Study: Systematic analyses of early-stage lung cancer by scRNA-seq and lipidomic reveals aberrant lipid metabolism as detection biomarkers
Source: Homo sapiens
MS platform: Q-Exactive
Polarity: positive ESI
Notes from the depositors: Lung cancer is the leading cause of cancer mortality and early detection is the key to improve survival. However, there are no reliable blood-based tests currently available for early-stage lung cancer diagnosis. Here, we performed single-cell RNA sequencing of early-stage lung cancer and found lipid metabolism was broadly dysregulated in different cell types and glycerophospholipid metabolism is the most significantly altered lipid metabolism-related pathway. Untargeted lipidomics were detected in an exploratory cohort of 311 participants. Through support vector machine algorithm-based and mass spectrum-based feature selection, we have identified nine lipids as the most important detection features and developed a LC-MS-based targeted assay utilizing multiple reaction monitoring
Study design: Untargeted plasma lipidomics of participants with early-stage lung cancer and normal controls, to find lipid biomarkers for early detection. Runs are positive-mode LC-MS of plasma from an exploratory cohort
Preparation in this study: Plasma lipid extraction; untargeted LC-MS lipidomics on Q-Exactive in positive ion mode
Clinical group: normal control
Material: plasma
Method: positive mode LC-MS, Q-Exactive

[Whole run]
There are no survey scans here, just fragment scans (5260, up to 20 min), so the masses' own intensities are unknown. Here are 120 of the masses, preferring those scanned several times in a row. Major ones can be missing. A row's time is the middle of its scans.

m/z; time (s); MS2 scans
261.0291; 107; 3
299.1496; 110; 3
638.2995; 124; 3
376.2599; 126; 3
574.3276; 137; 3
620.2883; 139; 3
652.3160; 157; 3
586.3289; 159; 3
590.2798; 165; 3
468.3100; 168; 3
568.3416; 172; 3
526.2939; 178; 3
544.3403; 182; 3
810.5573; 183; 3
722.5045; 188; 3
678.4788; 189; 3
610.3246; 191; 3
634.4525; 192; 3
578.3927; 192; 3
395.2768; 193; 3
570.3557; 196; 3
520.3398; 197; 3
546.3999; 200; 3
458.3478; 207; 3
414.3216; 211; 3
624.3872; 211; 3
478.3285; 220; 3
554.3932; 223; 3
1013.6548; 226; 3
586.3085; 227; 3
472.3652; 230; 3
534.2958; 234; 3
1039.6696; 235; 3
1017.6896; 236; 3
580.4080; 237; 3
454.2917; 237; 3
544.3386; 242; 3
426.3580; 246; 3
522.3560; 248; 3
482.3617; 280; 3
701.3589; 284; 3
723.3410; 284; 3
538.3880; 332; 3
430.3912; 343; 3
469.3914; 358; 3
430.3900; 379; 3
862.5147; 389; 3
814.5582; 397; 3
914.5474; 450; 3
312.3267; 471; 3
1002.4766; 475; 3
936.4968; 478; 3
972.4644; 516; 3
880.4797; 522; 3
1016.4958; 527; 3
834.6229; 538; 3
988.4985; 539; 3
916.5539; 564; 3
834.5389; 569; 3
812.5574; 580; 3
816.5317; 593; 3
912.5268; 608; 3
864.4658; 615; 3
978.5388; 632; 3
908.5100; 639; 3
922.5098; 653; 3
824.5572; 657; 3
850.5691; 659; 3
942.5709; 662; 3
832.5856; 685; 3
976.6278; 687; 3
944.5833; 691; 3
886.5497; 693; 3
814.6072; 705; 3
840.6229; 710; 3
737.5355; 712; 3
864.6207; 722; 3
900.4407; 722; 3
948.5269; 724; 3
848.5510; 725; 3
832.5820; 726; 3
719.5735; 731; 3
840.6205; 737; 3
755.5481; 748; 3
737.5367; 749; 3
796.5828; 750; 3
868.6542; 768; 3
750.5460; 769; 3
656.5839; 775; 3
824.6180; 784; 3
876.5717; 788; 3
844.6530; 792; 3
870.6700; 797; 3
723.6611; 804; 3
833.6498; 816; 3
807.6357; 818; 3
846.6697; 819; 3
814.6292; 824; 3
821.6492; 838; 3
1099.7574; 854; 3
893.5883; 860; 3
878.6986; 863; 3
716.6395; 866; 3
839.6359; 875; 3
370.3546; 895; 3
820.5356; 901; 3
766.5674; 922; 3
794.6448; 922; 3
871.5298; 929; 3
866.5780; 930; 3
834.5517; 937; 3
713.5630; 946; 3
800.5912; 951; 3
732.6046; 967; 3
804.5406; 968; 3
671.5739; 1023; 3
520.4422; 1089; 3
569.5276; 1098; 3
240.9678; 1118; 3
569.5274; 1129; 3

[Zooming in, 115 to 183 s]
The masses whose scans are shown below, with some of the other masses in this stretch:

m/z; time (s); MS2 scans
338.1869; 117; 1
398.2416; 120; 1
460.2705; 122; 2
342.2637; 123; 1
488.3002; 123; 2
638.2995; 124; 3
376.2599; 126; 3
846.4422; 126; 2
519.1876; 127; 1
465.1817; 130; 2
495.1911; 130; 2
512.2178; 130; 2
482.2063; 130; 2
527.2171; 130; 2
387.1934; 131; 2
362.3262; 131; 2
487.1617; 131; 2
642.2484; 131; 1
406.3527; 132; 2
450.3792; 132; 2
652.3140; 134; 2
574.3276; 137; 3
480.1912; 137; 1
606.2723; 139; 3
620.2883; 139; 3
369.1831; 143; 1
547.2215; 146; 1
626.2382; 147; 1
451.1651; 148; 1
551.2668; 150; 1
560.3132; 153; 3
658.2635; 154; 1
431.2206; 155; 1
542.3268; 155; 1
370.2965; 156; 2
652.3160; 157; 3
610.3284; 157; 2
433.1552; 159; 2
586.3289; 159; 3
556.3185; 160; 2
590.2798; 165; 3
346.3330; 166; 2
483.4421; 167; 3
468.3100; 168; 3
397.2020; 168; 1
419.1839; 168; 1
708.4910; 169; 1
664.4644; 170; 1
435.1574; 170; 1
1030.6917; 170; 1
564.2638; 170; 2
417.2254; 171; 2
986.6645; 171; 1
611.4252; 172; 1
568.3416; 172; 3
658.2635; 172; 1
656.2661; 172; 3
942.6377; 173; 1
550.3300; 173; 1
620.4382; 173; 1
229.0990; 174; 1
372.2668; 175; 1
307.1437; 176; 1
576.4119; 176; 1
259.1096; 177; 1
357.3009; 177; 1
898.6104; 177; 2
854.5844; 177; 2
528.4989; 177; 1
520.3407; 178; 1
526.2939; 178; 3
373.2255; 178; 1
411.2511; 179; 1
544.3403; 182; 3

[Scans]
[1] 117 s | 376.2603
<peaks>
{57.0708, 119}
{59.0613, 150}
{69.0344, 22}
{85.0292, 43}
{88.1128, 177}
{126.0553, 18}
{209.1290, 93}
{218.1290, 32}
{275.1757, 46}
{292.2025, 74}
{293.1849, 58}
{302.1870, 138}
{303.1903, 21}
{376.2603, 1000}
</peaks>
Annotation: The ion is C21H34N3O3+. Estimated probability 0.99. Class: Benzene and substituted derivatives.
Peak assignments:
- 376.2603: C21H34N3O3+ (precursor)
- 302.1870: C17H24N3O2+
- 292.2025: C16H26N3O2+
- 275.1757: C16H23N2O2+
- 218.1290: C12H16N3O+
- 209.1290: C11H17N2O2+
- 126.0553: C6H8NO2+
- 88.1128: C5H14N+
- 85.0292: C4H5O2+
- 69.0344: C4H5O+
- 59.0613: C2H7N2+
- 57.0708: C4H9+

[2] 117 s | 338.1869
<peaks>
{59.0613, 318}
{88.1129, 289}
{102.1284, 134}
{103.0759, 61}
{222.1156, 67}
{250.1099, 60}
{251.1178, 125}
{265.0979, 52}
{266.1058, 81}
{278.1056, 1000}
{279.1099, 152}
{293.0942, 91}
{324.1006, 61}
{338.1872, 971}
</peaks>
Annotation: Likely formula C20H23N3O2 ([M+H]+, ion C20H24N3O2+). Estimated probability 0.82.
Peak assignments:
- 338.1872: C20H24N3O2+ (precursor)
- 278.1056: C17H14N2O2+•
- 265.0979: C16H13N2O2+
- 251.1178: C16H15N2O+
- 103.0759: C5H11O2+
- 102.1284: C6H16N+
- 88.1129: C5H14N+
- 59.0613: C2H7N2+

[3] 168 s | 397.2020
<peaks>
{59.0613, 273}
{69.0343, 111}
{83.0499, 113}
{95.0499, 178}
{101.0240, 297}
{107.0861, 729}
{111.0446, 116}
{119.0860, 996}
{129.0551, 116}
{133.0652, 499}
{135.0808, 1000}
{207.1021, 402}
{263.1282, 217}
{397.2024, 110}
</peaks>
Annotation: Likely formula C24H28O5 ([M+H]+, ion C24H29O5+). Estimated probability 0.74.
Peak assignments:
- 397.2024: C24H29O5+ (precursor)
- 263.1282: C15H19O4+
- 207.1021: C12H15O3+
- 135.0808: C9H11O+
- 133.0652: C9H9O+
- 129.0551: C6H9O3+
- 119.0860: C9H11+
- 111.0446: C6H7O2+
- 107.0861: C8H11+
- 101.0240: C4H5O3+
- 95.0499: C6H7O+
- 83.0499: C5H7O+
- 69.0343: C4H5O+

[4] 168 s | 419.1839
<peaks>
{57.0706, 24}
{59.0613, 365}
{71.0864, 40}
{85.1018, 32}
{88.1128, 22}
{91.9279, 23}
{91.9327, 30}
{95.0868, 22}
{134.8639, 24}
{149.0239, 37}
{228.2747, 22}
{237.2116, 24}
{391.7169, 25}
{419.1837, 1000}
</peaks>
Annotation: Appears at about the same time as scan 3, and together they fit one molecule, C24H28O5, as [M+H]+ there and [M+Na]+ here. Without that clue: Low-mass fragments fit 95.0868 C7H11+, 88.1128 C5H14N+, 85.1018 C6H13+, 71.0864 C5H11+, 59.0613 C2H7N2+, 57.0706 C4H9+.

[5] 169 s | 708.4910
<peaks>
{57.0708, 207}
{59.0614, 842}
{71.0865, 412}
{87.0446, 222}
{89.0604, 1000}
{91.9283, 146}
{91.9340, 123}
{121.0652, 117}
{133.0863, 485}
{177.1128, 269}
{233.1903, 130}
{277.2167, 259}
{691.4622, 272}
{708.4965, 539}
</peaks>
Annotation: Best ion formula, uncertain: C36H70NO12+. Estimated probability 0.61.
Peak assignments:
- 708.4965: C36H70NO12+ (precursor)
- 277.2167: C18H29O2+
- 233.1903: C16H25O+
- 177.1128: C8H17O4+
- 133.0863: C6H13O3+
- 121.0652: C8H9O+
- 89.0604: C4H9O2+
- 87.0446: C4H7O2+
- 71.0865: C5H11+
- 57.0708: C4H9+
Candidates for C36H66O12 [M+NH4]+, with the chance of each:
- 0.44 Octoxynol-11, CC(C)(C)CC(C)(C)c1ccc(OCCOCCOCCOCCOCCOCCOCCOCCOCCOCCOCCO)cc1
- 0.04 CCCCCCCCc1ccc(OCCOCCOCCOCCOCCOCCOCCOCCOCCOCCOCCO)cc1
- 0.52 other

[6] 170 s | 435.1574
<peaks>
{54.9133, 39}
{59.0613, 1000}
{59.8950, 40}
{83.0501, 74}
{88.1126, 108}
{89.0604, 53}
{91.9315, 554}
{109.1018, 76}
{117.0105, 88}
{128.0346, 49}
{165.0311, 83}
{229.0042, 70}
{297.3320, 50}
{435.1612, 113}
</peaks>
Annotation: Elutes with scan 3, and the two masses fit one molecule, C24H28O5, as [M+H]+ there and [M+K]+ here. That would make the ion C24H28KO5+.

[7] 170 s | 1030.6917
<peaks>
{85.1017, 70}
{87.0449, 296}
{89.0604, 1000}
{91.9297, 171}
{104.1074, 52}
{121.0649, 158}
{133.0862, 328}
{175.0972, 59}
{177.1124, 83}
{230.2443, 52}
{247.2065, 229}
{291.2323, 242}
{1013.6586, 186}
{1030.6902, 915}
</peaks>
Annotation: [M+NH4]+ of C51H96O19; best candidate, uncertain: CCCCCCCCCc1ccc(OCCOCCOCCOCCOCCOCCOCCOCCOCCOCCOCCOCCOCCOCCOCCOCCOCCOCCO)cc1. Estimated probability 0.67.
Peak assignments:
- 1030.6902: C51H100NO19+ (precursor)
- 291.2323: C19H31O2+
- 247.2065: C17H27O+
- 177.1124: C8H17O4+
- 175.0972: C8H15O4+
- 133.0862: C6H13O3+
- 121.0649: C8H9O+
- 89.0604: C4H9O2+
- 87.0449: C4H7O2+
- 85.1017: C6H13+
Candidates for C51H96O19 [M+NH4]+, with the chance of each:
- 0.67 CCCCCCCCCc1ccc(OCCOCCOCCOCCOCCOCCOCCOCCOCCOCCOCCOCCOCCOCCOCCOCCOCCOCCO)cc1
- 0.33 other

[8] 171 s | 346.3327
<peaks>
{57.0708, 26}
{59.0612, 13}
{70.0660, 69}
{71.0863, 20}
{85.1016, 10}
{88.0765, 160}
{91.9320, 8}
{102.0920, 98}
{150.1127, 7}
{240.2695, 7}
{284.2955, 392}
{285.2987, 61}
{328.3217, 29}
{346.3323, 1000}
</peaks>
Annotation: Tentatively 2-[2-(2-hydroxyethoxy)ethyl-tetradecylamino]ethanol, CCCCCCCCCCCCCCN(CCO)CCOCCO or a related isomer (C20H43NO3, [M+H]+). Estimated probability 0.54.
Peak assignments:
- 346.3323: C20H44NO3+ (precursor)
- 328.3217: C20H42NO2+
- 284.2955: C18H38NO+
- 102.0920: C5H12NO+
- 88.0765: C4H10NO+
- 71.0863: C5H11+
- 70.0660: C4H8N+
- 57.0708: C4H9+

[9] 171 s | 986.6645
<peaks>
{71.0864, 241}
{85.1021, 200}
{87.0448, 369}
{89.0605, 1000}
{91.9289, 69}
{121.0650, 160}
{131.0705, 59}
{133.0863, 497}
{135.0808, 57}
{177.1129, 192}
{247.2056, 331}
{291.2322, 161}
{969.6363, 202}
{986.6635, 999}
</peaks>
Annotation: Tentatively CCCCCCCCCc1ccc(OCCOCCOCCOCCOCCOCCOCCOCCOCCOCCOCCOCCOCCOCCOCCOCCOCCO)cc1 or a related isomer (C49H92O18, [M+NH4]+). Estimated probability 0.52.
Peak assignments:
- 986.6635: C49H96NO18+ (precursor)
- 969.6363: C49H93O18+
- 291.2322: C19H31O2+
- 247.2056: C17H27O+
- 177.1129: C8H17O4+
- 135.0808: C9H11O+
- 133.0863: C6H13O3+
- 131.0705: C6H11O3+
- 121.0650: C8H9O+
- 89.0605: C4H9O2+
- 87.0448: C4H7O2+
- 85.1021: C6H13+
- 71.0864: C5H11+
Candidates for C49H92O18 [M+NH4]+, with the chance of each:
- 0.37 CCCCCCCCCc1ccc(OCCOCCOCCOCCOCCOCCOCCOCCOCCOCCOCCOCCOCCOCCOCCOCCOCCO)cc1
- 0.08 CCCCCCC(C)(C)c1ccc(OCCOCCOCCOCCOCCOCCOCCOCCOCCOCCOCCOCCOCCOCCOCCOCCOCCO)cc1
- 0.07 CCCCCC(C)(CC)c1ccc(OCCOCCOCCOCCOCCOCCOCCOCCOCCOCCOCCOCCOCCOCCOCCOCCOCCO)cc1
- 0.48 other

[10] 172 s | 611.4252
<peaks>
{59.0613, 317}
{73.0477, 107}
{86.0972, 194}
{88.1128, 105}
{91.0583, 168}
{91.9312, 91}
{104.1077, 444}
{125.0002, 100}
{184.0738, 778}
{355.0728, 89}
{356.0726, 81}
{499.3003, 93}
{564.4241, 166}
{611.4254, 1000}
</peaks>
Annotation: Low-mass fragments fit 104.1077 C5H14NO+, 88.1128 C5H14N+, 86.0972 C5H12N+, 59.0613 C2H7N2+.

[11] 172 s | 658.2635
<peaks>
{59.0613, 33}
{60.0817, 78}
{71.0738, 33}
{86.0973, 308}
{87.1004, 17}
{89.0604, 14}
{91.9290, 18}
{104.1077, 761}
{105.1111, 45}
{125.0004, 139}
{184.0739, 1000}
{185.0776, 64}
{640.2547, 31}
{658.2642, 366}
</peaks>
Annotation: Low-mass fragments fit 104.1077 C5H14NO+, 86.0973 C5H12N+, 60.0817 C3H10N+.

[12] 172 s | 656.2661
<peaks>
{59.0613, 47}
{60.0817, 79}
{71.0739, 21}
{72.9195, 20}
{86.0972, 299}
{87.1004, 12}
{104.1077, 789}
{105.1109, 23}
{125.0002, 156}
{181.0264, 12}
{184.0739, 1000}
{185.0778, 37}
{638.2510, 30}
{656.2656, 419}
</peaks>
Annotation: Low-mass fragments fit 104.1077 C5H14NO+, 86.0972 C5H12N+, 60.0817 C3H10N+.

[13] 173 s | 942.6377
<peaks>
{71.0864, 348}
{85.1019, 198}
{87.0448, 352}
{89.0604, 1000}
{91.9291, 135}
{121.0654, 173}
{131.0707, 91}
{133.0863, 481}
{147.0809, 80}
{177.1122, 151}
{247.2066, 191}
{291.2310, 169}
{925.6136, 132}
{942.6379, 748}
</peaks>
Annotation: Tentatively CCCCCCCCCc1ccc(OCCOCCOCCOCCOCCOCCOCCOCCOCCOCCOCCOCCOCCOCCOCCOCCO)cc1 or a related isomer (C47H88O17, [M+NH4]+). Estimated probability 0.52.
Peak assignments:
- 942.6379: C47H92NO17+ (precursor)
- 925.6136: C47H89O17+
- 247.2066: C17H27O+
- 177.1122: C8H17O4+
- 147.0809: C10H11O+
- 133.0863: C6H13O3+
- 131.0707: C6H11O3+
- 121.0654: C8H9O+
- 89.0604: C4H9O2+
- 87.0448: C4H7O2+
- 85.1019: C6H13+
- 71.0864: C5H11+
Candidates for C47H88O17 [M+NH4]+, with the chance of each:
- 0.37 CCCCCCCCCc1ccc(OCCOCCOCCOCCOCCOCCOCCOCCOCCOCCOCCOCCOCCOCCOCCOCCO)cc1
- 0.07 CCCCCCC(C)(C)c1ccc(OCCOCCOCCOCCOCCOCCOCCOCCOCCOCCOCCOCCOCCOCCOCCOCCO)cc1
- 0.06 CCCCCC(C)(CC)c1ccc(OCCOCCOCCOCCOCCOCCOCCOCCOCCOCCOCCOCCOCCOCCOCCOCCO)cc1
- 0.06 CCCC(C)(CC(C)C)c1ccc(OCCOCCOCCOCCOCCOCCOCCOCCOCCOCCOCCOCCOCCOCCOCCOCCO)cc1
- 0.44 other

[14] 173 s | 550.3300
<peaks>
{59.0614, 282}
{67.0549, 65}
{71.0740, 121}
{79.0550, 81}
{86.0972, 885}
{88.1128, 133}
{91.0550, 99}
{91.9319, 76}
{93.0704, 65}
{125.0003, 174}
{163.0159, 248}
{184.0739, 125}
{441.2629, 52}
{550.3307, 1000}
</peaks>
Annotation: Best ion formula, uncertain: C30H49NO6P+. Estimated probability 0.64.
Peak assignments:
- 550.3307: C30H49NO6P+ (precursor)
- 163.0159: C5H8O4P+
- 125.0003: C2H6O4P+
- 93.0704: C7H9+
- 91.0550: C7H7+
- 88.1128: C5H14N+
- 86.0972: C5H12N+
- 79.0550: C6H7+
- 67.0549: C5H7+
Candidates for C30H49NO6P [M]+, with the chance of each:
- 0.09 CCC=CCC=CCC=CCC=CCC=CCC=CCCC(=O)OCC1COP(=O)(OCC[N+](C)(C)C)O1 (in silico)
- 0.91 other

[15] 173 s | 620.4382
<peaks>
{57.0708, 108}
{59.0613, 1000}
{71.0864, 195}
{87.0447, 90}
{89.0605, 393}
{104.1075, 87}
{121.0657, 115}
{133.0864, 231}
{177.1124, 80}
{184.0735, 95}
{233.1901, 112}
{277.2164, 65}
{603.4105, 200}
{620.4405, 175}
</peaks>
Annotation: The ion is C32H62NO10+. Estimated probability 0.99.
Peak assignments:
- 620.4405: C32H62NO10+ (precursor)
- 603.4105: C32H59O10+
- 277.2164: C18H29O2+
- 233.1901: C16H25O+
- 177.1124: C8H17O4+
- 133.0864: C6H13O3+
- 121.0657: C8H9O+
- 89.0605: C4H9O2+
- 87.0447: C4H7O2+
- 71.0864: C5H11+
- 57.0708: C4H9+

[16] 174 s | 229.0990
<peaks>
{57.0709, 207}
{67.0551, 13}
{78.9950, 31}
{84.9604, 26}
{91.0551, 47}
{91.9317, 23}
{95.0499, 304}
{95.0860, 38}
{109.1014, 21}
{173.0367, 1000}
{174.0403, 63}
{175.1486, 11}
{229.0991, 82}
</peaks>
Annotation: Likely formula C11H17O3P ([M+H]+, ion C11H18O3P+). Estimated probability 0.85.
Peak assignments:
- 229.0991: C11H18O3P+ (precursor)
- 173.0367: C7H10O3P+
- 91.0551: C7H7+
- 57.0709: C4H9+
Candidates for C11H17O3P [M+H]+, with the chance of each:
- 0.10 (4-tert-butylphenoxy)-methylphosphinic acid, CC(C)(C)c1ccc(OP(C)(=O)O)cc1
- 0.05 [butoxy(methyl)phosphoryl]oxybenzene, CCCCOP(C)(=O)Oc1ccccc1
- 0.85 other

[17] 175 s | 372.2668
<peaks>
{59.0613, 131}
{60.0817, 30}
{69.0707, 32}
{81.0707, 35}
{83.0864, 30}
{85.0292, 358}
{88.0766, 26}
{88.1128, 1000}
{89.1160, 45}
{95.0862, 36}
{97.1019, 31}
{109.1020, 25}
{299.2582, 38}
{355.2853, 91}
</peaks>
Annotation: Low-mass fragments fit 88.1128 C5H14N+, 85.0292 C4H5O2+, 59.0613 C2H7N2+. Ranked ion formulas (unconfirmed): C20H39NO3P+ 0.37.

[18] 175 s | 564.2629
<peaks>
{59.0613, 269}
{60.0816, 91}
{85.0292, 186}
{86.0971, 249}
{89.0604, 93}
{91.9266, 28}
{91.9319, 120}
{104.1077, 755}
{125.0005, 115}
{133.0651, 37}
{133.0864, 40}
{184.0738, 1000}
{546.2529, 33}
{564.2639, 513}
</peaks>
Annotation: Low-mass fragments fit 104.1077 C5H14NO+, 89.0604 C4H9O2+, 86.0971 C5H12N+, 85.0292 C4H5O2+, 60.0816 C3H10N+, 59.0613 C2H7N2+.

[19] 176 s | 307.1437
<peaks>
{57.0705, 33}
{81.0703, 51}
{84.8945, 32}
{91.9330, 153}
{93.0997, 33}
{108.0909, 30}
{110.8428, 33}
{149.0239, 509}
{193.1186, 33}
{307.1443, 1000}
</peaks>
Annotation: The ion is C15H25NaO3P+. This ion alone may not settle the call.

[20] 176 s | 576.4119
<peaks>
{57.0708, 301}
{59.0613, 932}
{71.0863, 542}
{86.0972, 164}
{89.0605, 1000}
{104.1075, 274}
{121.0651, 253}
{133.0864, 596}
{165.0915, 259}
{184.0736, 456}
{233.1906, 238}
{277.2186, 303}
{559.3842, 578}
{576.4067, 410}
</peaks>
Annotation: Low-mass fragments fit 104.1075 C5H14NO+, 89.0605 C4H9O2+, 86.0972 C5H12N+, 71.0863 C5H11+, 59.0613 C2H7N2+, 57.0708 C4H9+.

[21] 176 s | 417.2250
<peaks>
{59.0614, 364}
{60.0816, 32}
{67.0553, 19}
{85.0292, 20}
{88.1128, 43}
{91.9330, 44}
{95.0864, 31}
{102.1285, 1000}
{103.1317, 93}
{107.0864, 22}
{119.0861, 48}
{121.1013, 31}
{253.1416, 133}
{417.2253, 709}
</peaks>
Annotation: Best ion formula, uncertain: C22H34NaO6+. This spectrum alone may not be enough to confirm it. Much of the strong signal is not assigned to this ion.

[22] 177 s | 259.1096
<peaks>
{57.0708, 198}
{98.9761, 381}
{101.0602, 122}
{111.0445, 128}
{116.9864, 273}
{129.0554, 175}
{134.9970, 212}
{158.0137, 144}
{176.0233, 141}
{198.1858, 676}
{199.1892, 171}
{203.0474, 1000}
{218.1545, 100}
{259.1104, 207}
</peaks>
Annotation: [M+H]+ of C12H19O4P; best candidate, uncertain: (4-tert-butylphenyl) dimethyl phosphate, COP(=O)(OC)Oc1ccc(C(C)(C)C)cc1.

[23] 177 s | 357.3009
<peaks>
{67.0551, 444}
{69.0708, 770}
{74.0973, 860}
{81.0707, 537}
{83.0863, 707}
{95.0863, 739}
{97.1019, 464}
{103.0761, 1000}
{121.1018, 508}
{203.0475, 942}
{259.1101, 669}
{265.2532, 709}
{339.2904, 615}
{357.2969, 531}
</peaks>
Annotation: Precursor loses H2O to 339.2904. Low-mass fragments fit 121.1018 C9H13+, 97.1019 C7H13+, 95.0863 C7H11+, 83.0863 C6H11+, 81.0707 C6H9+, 74.0973 C4H12N+, 69.0708 C5H9+, 67.0551 C5H7+.

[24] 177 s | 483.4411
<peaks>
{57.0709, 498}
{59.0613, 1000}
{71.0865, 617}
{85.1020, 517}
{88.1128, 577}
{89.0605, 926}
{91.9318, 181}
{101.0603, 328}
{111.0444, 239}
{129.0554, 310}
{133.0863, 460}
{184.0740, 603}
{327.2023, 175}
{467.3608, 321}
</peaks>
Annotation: Low-mass fragments fit 89.0605 C4H9O2+, 88.1128 C5H14N+, 85.1020 C6H13+, 71.0865 C5H11+, 59.0613 C2H7N2+, 57.0709 C4H9+.

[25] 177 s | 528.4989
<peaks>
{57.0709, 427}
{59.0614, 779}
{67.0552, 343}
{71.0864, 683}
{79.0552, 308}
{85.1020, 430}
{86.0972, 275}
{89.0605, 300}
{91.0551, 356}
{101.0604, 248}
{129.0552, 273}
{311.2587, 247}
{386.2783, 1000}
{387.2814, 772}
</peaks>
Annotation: The ion is C32H66NO4+. Estimated probability 0.96.
Peak assignments:
- 129.0552: C6H9O3+
- 101.0604: C5H9O2+
- 91.0551: C7H7+
- 85.1020: C6H13+
- 79.0552: C6H7+
- 71.0864: C5H11+
- 67.0552: C5H7+
- 57.0709: C4H9+

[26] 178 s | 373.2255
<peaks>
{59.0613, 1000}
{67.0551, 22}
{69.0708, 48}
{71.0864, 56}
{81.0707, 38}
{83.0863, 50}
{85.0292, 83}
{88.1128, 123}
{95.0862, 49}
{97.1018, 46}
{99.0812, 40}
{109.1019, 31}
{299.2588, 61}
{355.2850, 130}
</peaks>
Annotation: Best ion formula, uncertain: C18H34N2O4P+. This ion alone may not settle the call. Estimated probability 0.66.
Peak assignments:
- 99.0812: C6H11O+
- 97.1018: C7H13+
- 95.0862: C7H11+
- 88.1128: C5H14N+
- 83.0863: C6H11+
- 71.0864: C5H11+
- 69.0708: C5H9+
- 59.0613: C2H7N2+

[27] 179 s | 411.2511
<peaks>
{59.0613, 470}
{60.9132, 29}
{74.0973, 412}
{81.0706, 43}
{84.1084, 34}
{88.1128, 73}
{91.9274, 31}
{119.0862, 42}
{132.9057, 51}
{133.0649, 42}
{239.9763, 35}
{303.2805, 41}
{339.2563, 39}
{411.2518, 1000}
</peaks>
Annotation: Best ion formula, uncertain: C21H40KO5+. This ion alone may not settle the call.

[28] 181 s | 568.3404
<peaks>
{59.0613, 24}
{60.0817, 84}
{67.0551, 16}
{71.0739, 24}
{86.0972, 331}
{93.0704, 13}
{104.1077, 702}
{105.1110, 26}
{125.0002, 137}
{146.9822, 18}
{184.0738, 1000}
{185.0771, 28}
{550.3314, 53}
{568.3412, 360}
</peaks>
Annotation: Level 3: LPC 22:6 | C30H50NO7P | [M+H]+.
Peak assignments:
- 568.3412: C30H51NO7P+ (precursor)
- 550.3314: C30H49NO6P+
- 125.0002: C2H6O4P+
- 104.1077: C5H14NO+
- 86.0972: C5H12N+
- 60.0817: C3H10N+

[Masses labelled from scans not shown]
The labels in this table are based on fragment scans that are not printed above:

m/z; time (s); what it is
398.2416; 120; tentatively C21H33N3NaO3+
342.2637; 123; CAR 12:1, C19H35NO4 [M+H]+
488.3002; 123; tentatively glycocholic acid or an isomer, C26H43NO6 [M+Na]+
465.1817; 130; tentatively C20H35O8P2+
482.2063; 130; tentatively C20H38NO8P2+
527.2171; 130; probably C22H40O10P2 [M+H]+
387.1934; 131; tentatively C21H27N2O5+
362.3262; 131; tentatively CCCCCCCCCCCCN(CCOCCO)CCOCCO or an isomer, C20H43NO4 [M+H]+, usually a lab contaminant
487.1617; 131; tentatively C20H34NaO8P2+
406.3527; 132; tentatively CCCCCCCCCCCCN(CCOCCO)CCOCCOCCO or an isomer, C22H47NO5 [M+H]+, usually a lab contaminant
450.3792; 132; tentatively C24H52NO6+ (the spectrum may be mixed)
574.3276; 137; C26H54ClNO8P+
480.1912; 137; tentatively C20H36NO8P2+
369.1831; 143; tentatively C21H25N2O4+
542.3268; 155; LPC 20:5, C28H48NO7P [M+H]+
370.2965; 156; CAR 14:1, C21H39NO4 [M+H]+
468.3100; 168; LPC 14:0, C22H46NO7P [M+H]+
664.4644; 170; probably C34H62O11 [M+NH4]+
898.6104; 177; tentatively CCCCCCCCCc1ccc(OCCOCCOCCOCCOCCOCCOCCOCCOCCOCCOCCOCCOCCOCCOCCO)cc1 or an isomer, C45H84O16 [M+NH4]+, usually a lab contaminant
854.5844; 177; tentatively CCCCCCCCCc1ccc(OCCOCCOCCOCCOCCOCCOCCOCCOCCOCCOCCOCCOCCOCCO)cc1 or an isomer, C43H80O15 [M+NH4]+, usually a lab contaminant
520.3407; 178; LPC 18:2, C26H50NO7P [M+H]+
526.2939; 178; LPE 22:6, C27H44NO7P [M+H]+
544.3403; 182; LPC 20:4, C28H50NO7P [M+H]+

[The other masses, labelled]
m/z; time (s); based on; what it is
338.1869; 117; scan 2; probably C20H23N3O2 [M+H]+
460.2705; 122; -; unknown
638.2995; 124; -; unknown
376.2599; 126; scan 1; C21H34N3O3+
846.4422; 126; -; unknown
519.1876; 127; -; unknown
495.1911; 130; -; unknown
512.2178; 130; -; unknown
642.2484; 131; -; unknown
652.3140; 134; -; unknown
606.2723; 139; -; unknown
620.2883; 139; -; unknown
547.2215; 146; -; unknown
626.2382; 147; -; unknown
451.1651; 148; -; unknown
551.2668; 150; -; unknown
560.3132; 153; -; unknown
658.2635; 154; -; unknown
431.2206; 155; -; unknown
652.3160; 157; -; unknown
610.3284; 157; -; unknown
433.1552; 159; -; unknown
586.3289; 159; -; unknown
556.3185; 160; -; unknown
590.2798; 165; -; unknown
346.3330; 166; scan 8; tentatively 2-[2-(2-hydroxyethoxy)ethyl-tetradecylamino]ethanol or an isomer, C20H43NO3 [M+H]+, usually a lab contaminant
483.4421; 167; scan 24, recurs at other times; unknown (perhaps background, or a peak's tail)
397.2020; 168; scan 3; probably C24H28O5 [M+H]+
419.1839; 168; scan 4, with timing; probably [M+Na]+ of the molecule that gives 397.2020 (C24H28O5)
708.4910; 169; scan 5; tentatively C36H70NO12+
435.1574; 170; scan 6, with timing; probably [M+K]+ of the molecule that gives 397.2020 (C24H28O5)
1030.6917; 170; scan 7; tentatively CCCCCCCCCc1ccc(OCCOCCOCCOCCOCCOCCOCCOCCOCCOCCOCCOCCOCCOCCOCCOCCOCCOCCO)cc1, C51H96O19 [M+NH4]+, usually a lab contaminant
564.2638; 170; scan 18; unknown
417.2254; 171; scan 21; tentatively C22H34NaO6+ (the spectrum may be mixed)
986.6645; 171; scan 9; tentatively CCCCCCCCCc1ccc(OCCOCCOCCOCCOCCOCCOCCOCCOCCOCCOCCOCCOCCOCCOCCOCCOCCO)cc1 or an isomer, C49H92O18 [M+NH4]+, usually a lab contaminant
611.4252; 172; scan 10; unknown
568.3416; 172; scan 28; LPC 22:6, C30H50NO7P [M+H]+
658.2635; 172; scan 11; unknown
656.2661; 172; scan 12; unknown
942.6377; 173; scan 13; tentatively CCCCCCCCCc1ccc(OCCOCCOCCOCCOCCOCCOCCOCCOCCOCCOCCOCCOCCOCCOCCOCCO)cc1 or an isomer, C47H88O17 [M+NH4]+, usually a lab contaminant
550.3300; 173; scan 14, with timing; probably [M+H-H2O]+ of the molecule that gives 568.3416 (LPC 22:6)
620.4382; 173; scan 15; C32H62NO10+
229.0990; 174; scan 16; probably C11H17O3P [M+H]+
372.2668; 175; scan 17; unknown
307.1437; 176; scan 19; probably C15H25NaO3P+
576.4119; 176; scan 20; unknown
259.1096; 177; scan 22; tentatively (4-tert-butylphenyl) dimethyl phosphate, C12H19O4P [M+H]+
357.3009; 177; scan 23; unknown
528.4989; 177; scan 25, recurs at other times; C32H66NO4+ (perhaps background, or a peak's tail)
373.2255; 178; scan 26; tentatively C18H34N2O4P+
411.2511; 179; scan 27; tentatively C21H40KO5+

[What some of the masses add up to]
- At 168 s, 3 masses probably come from one molecule, C24H28O5: 397.2020 [M+H]+, 419.1839 [M+Na]+ and 435.1574 [M+K]+.
- At 172 s, 2 masses probably come from one molecule, LPC 22:6 (C30H50NO7P): 568.3416 [M+H]+ and 550.3300 [M+H-H2O]+.